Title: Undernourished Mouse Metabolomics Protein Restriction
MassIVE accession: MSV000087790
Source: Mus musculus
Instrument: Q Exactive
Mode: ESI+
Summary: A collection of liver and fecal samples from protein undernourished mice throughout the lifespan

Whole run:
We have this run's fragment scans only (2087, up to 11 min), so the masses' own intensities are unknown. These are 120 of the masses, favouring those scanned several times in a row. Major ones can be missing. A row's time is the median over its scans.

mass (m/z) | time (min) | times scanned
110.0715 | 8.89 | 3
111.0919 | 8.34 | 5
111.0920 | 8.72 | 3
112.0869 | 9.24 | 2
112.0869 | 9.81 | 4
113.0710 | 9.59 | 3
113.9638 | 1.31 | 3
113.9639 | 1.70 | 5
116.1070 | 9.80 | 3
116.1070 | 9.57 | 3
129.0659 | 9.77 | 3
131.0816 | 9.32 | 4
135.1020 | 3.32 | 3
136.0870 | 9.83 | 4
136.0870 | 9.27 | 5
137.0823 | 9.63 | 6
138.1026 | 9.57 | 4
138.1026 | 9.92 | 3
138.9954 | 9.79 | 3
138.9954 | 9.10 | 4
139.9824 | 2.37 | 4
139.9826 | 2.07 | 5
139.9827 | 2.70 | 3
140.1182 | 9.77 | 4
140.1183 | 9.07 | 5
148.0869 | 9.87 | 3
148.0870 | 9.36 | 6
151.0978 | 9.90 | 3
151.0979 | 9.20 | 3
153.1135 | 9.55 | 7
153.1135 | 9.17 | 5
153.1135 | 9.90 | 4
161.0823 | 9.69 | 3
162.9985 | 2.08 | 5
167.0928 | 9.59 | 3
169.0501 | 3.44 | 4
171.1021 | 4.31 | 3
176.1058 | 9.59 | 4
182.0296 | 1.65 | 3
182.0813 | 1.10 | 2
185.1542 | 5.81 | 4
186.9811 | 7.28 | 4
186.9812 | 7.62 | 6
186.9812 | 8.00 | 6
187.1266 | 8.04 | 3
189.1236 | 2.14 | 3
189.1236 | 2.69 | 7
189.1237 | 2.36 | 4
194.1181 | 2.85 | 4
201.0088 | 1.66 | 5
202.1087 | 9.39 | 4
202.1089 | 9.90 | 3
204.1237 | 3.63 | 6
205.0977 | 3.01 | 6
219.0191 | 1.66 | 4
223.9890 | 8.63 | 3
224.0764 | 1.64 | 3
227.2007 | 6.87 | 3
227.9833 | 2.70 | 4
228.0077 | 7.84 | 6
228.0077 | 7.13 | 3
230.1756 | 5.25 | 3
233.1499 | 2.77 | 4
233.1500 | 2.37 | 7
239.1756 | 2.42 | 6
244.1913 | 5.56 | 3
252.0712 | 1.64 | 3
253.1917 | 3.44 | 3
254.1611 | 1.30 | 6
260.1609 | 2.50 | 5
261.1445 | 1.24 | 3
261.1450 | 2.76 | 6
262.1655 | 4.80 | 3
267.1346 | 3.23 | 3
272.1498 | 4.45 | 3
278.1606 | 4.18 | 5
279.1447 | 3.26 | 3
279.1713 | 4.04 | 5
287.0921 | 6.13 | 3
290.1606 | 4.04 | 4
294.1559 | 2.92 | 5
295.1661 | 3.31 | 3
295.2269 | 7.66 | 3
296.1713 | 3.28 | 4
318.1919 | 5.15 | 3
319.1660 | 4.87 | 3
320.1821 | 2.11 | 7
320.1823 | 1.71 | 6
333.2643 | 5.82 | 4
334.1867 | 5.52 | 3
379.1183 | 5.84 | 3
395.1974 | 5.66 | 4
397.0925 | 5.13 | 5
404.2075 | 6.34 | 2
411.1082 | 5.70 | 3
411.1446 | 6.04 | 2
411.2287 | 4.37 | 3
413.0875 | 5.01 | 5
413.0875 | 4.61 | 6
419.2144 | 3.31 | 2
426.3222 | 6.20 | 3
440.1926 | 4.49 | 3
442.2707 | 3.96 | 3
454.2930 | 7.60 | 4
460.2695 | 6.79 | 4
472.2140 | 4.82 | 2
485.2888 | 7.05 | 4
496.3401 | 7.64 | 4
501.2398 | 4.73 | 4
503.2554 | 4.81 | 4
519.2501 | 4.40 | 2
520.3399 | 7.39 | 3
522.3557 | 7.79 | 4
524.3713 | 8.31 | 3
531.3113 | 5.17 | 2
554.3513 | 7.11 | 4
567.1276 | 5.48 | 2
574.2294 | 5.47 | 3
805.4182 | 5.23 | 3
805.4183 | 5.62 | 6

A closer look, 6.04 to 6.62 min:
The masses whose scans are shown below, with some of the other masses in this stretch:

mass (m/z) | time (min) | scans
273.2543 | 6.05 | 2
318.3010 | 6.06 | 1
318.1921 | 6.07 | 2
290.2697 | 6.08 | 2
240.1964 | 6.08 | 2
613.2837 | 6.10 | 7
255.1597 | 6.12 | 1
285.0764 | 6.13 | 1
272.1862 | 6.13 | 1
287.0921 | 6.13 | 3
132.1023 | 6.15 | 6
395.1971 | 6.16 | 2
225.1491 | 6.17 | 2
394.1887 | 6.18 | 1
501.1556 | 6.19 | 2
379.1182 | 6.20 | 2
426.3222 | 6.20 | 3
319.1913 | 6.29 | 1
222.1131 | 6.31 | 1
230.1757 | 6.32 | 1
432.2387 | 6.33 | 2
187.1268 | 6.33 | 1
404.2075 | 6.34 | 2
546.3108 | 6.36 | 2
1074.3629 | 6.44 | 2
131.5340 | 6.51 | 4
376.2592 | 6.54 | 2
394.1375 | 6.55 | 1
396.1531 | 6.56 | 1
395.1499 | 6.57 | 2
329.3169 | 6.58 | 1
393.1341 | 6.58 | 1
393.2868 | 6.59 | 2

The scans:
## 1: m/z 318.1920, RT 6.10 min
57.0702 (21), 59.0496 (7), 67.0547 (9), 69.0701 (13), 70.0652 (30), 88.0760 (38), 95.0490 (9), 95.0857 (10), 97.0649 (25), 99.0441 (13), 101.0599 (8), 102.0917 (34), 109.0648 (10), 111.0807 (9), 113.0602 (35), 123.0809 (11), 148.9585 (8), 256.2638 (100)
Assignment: Ion formula probably C15H28NO6+. The call may need more than this one scan.
Peak assignments: 57.0702 = C4H9+ | 59.0496 = C3H7O+ | 67.0547 = C5H7+ | 69.0701 = C5H9+ | 95.0490 = C6H7O+ | 95.0857 = C7H11+ | 97.0649 = C6H9O+ | 99.0441 = C5H7O2+ | 101.0599 = C5H9O2+ | 109.0648 = C7H9O+ | 111.0807 = C7H11O+ | 113.0602 = C6H9O2+ | 123.0809 = C8H11O+

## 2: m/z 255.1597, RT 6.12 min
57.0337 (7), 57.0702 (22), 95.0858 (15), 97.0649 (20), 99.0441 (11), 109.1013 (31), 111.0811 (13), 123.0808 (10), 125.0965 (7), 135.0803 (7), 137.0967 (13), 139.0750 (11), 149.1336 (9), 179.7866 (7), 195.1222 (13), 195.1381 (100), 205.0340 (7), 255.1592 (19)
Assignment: Likely formula C14H22O4 ([M+H]+, ion C14H23O4+).
Peak assignments: 57.0337 = C3H5O+ | 57.0702 = C4H9+ | 95.0858 = C7H11+ | 97.0649 = C6H9O+ | 99.0441 = C5H7O2+ | 109.1013 = C8H13+ | 111.0811 = C7H11O+ | 123.0808 = C8H11O+ | 125.0965 = C8H13O+ | 135.0803 = C9H11O+ | 137.0967 = C9H13O+ | 139.0750 = C8H11O2+ | 195.1381 = C12H19O2+ (loss of C2H4O2) | 255.1592 = precursor

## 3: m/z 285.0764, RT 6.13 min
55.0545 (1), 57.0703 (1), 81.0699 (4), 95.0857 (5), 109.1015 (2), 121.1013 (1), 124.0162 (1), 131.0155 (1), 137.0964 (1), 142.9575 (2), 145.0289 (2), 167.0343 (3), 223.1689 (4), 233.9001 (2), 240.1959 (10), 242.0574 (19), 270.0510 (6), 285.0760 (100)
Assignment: [M+H]+ of C16H12O5, probably Genkwanin, COc1cc(O)c2c(=O)cc(-c3ccc(O)cc3)oc2c1. Likely class: Flavonoids.
Chance of each structure for C16H12O5 [M+H]+: Genkwanin, COc1cc(O)c2c(=O)cc(-c3ccc(O)cc3)oc2c1 89% | 5-hydroxy-2-(3-hydroxyphenyl)-7-methoxychromen-4-one, COc1cc(O)c2c(=O)cc(-c3cccc(O)c3)oc2c1 7% | something else 4%
Peak assignments: 55.0545 = C4H7+ | 145.0289 = C9H5O2+ | 167.0343 = C8H7O4+ | 242.0574 = C14H10O4+• | 270.0510 = C15H10O5+• | 285.0760 = precursor

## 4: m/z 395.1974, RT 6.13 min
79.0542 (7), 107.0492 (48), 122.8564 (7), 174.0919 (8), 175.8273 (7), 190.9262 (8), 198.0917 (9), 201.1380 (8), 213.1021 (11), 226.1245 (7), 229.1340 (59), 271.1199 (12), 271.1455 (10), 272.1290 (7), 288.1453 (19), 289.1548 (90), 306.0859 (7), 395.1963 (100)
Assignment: Likely formula C23H26N2O4 ([M+H]+, ion C23H27N2O4+).
Peak assignments: 79.0542 = C6H7+ | 107.0492 = C7H7O+ | 174.0919 = C11H12NO+ | 198.0917 = C13H12NO+ | 201.1380 = C13H17N2+ | 213.1021 = C13H13N2O+ | 229.1340 = C14H17N2O+ | 271.1199 = C16H17NO3+• | 271.1455 = C16H19N2O2+ | 272.1290 = C16H18NO3+ | 288.1453 = C16H20N2O3+• | 289.1548 = C16H21N2O3+ | 395.1963 = precursor

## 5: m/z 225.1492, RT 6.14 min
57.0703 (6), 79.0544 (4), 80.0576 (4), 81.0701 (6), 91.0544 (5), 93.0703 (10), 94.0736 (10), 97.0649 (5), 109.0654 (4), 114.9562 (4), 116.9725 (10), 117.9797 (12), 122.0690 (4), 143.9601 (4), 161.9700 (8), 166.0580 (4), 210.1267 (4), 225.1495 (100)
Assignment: Ion formula probably C13H21O3+. This scan alone may not settle the call.

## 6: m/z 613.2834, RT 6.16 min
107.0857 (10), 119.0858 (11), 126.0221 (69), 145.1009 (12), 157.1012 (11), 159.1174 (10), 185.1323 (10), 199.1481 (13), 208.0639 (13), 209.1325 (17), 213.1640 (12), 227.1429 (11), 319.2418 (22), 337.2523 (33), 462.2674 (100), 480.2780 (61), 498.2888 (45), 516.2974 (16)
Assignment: [M+NH4]+ of C26H45NO10S2; a weak lead is 3-Sulfocholyltaurine, CC(CCC(=O)NCCS(=O)(=O)O)C1CCC2C3C(O)CC4CC(OS(=O)(=O)O)CCC4(C)C3CC(O)C12C or something close to it.
Chance of each structure for C26H45NO10S2 [M+NH4]+: 3-Sulfocholyltaurine, CC(CCC(=O)NCCS(=O)(=O)O)C1CCC2C3C(O)CC4CC(OS(=O)(=O)O)CCC4(C)C3CC(O)C12C 26% | CC(CCC(=O)NCCS(=O)(=O)O)C1CCC2C3C(OS(=O)(=O)O)CC4CC(O)CCC4(C)C3CC(O)C12C 16% | something else 58%
Peak assignments: 107.0857 = C8H11+ | 119.0858 = C9H11+ | 126.0221 = C2H8NO3S+ | 145.1009 = C11H13+ | 157.1012 = C12H13+ | 159.1174 = C12H15+ | 185.1323 = C14H17+ | 199.1481 = C15H19+ | 208.0639 = C7H14NO4S+ | 213.1640 = C16H21+ | 227.1429 = C16H19O+ | 462.2674 = C22H40NO9+ | 480.2780 = C22H42NO10+ | 516.2974 = C26H46NO7S+ (loss of H3NO3S)

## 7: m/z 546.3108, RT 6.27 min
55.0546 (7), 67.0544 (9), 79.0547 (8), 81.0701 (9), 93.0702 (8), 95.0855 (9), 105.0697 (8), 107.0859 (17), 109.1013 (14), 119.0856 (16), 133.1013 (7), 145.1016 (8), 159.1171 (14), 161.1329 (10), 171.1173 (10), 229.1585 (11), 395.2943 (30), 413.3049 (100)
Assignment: Likely formula C27H44O8S ([M+NH4]+, ion C27H48NO8S+).

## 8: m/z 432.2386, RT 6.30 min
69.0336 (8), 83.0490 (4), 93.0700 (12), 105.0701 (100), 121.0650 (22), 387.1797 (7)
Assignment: Ion formula probably C24H34NO6+.
Peak assignments: 69.0336 = C4H5O+ | 83.0490 = C5H7O+ | 93.0700 = C7H9+ | 105.0701 = C8H9+ | 121.0650 = C8H9O+ | 387.1797 = C22H27O6+ (loss of C2H7N)

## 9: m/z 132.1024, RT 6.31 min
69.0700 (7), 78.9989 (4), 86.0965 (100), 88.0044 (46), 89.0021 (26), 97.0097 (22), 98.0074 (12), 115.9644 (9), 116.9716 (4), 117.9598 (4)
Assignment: Likely formula C6H13NO2 ([M+H]+, ion C6H14NO2+). Much of the strong signal is not assigned to this ion.

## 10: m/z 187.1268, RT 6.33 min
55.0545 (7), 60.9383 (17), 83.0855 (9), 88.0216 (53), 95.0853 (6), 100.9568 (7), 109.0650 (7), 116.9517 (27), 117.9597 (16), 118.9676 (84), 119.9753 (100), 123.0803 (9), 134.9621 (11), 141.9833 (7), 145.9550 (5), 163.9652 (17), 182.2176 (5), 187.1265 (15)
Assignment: Ion formula probably C9H19N2S+. Much of the strong signal is not assigned to this ion.

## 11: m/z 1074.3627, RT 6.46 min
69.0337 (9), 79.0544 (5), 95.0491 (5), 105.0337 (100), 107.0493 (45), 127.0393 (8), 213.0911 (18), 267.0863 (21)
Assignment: Small ions: 127.0393 C6H7O3+, 107.0493 C7H7O+, 69.0337 C4H5O+.

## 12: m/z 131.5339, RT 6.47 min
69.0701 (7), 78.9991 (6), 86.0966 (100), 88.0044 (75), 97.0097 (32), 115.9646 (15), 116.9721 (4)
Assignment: No annotation.

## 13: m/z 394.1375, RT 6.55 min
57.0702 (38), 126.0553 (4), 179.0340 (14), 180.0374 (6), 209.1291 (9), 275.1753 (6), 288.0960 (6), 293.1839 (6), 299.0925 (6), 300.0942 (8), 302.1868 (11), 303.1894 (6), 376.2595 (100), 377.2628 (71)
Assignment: Ion formula C23H21O6+; adduct and structure open. What was isolated is the M+1 isotope of that ion.

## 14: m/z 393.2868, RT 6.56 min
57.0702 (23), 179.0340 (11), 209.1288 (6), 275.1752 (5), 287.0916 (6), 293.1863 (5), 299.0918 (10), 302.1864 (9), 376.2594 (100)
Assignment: Tentatively CC(C)(C)C(=O)Nc1cc(NC(=O)C(C)(C)C)cc(NC(=O)C(C)(C)C)c1 (C21H33N3O3, [M+NH4]+).
Chance of each structure for C21H33N3O3 [M+NH4]+: CC(C)(C)C(=O)Nc1cc(NC(=O)C(C)(C)C)cc(NC(=O)C(C)(C)C)c1 69% | CC(C)CC(=O)Nc1cc(NC(=O)C(C)(C)C)cc(NC(=O)C(C)(C)C)c1 3% | something else 28%
Peak assignments: 57.0702 = C4H9+ | 209.1288 = C11H17N2O2+ | 275.1752 = C16H23N2O2+ | 293.1863 = C16H25N2O3+ | 376.2594 = C21H34N3O3+ (loss of NH3)

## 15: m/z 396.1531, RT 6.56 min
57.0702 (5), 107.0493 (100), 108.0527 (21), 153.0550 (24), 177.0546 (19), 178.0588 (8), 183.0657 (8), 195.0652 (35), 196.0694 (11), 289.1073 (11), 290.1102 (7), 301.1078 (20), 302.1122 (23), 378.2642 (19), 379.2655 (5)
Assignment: Tentative formulas, best first: C19H23N3NaO5+ 0.09. Small ions: 153.0550 C8H9O3+, 107.0493 C7H7O+.

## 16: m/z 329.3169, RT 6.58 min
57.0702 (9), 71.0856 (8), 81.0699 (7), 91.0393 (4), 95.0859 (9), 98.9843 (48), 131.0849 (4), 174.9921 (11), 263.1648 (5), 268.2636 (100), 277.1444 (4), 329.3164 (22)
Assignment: Likely N,N-dimethyl-3-(tetradecanoylamino)propan-1-amine oxide, CCCCCCCCCCCCCC(=O)NCCC[N+](C)(C)[O-] or a close isomer (C19H40N2O2, [M+H]+). Likely class: Fatty Acyls.
Peak assignments: 57.0702 = C4H9+ | 71.0856 = C5H11+ | 81.0699 = C6H9+ | 95.0859 = C7H11+ | 131.0849 = C10H11+ | 268.2636 = C17H34NO+ (loss of C2H7NO) | 329.3164 = precursor

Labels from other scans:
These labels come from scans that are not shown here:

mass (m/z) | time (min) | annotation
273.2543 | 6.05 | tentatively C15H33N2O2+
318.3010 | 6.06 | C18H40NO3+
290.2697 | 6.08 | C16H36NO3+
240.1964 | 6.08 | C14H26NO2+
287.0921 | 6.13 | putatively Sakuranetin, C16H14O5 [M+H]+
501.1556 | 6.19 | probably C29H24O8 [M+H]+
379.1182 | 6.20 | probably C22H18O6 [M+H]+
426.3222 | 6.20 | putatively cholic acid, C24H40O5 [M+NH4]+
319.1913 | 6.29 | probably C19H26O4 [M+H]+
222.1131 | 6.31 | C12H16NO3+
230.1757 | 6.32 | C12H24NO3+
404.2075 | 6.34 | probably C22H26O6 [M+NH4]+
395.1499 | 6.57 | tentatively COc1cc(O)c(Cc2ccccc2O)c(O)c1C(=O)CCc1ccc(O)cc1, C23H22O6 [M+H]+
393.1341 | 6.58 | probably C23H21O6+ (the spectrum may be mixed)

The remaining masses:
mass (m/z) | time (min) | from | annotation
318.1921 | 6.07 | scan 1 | tentatively C15H28NO6+
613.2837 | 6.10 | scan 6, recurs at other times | tentatively 3-Sulfocholyltaurine or an isomer, C26H45NO10S2 [M+NH4]+ (perhaps background, or a peak's tail)
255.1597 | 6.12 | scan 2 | probably C14H22O4 [M+H]+
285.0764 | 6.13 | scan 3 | likely Genkwanin, C16H12O5 [M+H]+
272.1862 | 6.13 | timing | probably [M+NH4]+ of the molecule that gives 255.1597 (C14H22O4)
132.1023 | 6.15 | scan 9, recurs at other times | probably C6H13NO2 [M+H]+ (the spectrum may be mixed) (perhaps background, or a peak's tail)
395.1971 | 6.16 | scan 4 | probably C23H26N2O4 [M+H]+
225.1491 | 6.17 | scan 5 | tentatively C13H21O3+
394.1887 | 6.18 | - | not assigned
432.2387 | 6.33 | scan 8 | tentatively C24H34NO6+
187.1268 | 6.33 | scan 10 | tentatively C9H19N2S+ (the spectrum may be mixed)
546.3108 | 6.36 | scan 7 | probably C27H44O8S [M+NH4]+
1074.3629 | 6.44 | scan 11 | not assigned
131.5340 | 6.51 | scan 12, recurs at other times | not assigned (perhaps background, or a peak's tail)
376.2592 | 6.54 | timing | probably [M+H]+ of the molecule that gives 393.2868 (C21H33N3O3), usually a lab contaminant
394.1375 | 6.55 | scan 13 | perhaps an isotope peak of C23H21O6+
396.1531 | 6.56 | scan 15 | not assigned
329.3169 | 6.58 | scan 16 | likely N,N-dimethyl-3-(tetradecanoylamino)propan-1-amine oxide or an isomer, C19H40N2O2 [M+H]+, usually a lab contaminant
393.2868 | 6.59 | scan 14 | tentatively CC(C)(C)C(=O)Nc1cc(NC(=O)C(C)(C)C)cc(NC(=O)C(C)(C)C)c1, C21H33N3O3 [M+NH4]+, usually a lab contaminant

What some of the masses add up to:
- At 6.12 min, 2 masses probably come from one molecule, C14H22O4: 255.1597 [M+H]+ and 272.1862 [M+NH4]+.
- At 6.59 min, 2 masses probably come from one molecule, tentatively CC(C)(C)C(=O)Nc1cc(NC(=O)C(C)(C)C)cc(NC(=O)C(C)(C)C)c1 (C21H33N3O3), usually a lab contaminant: 393.2868 [M+NH4]+ and 376.2592 [M+H]+.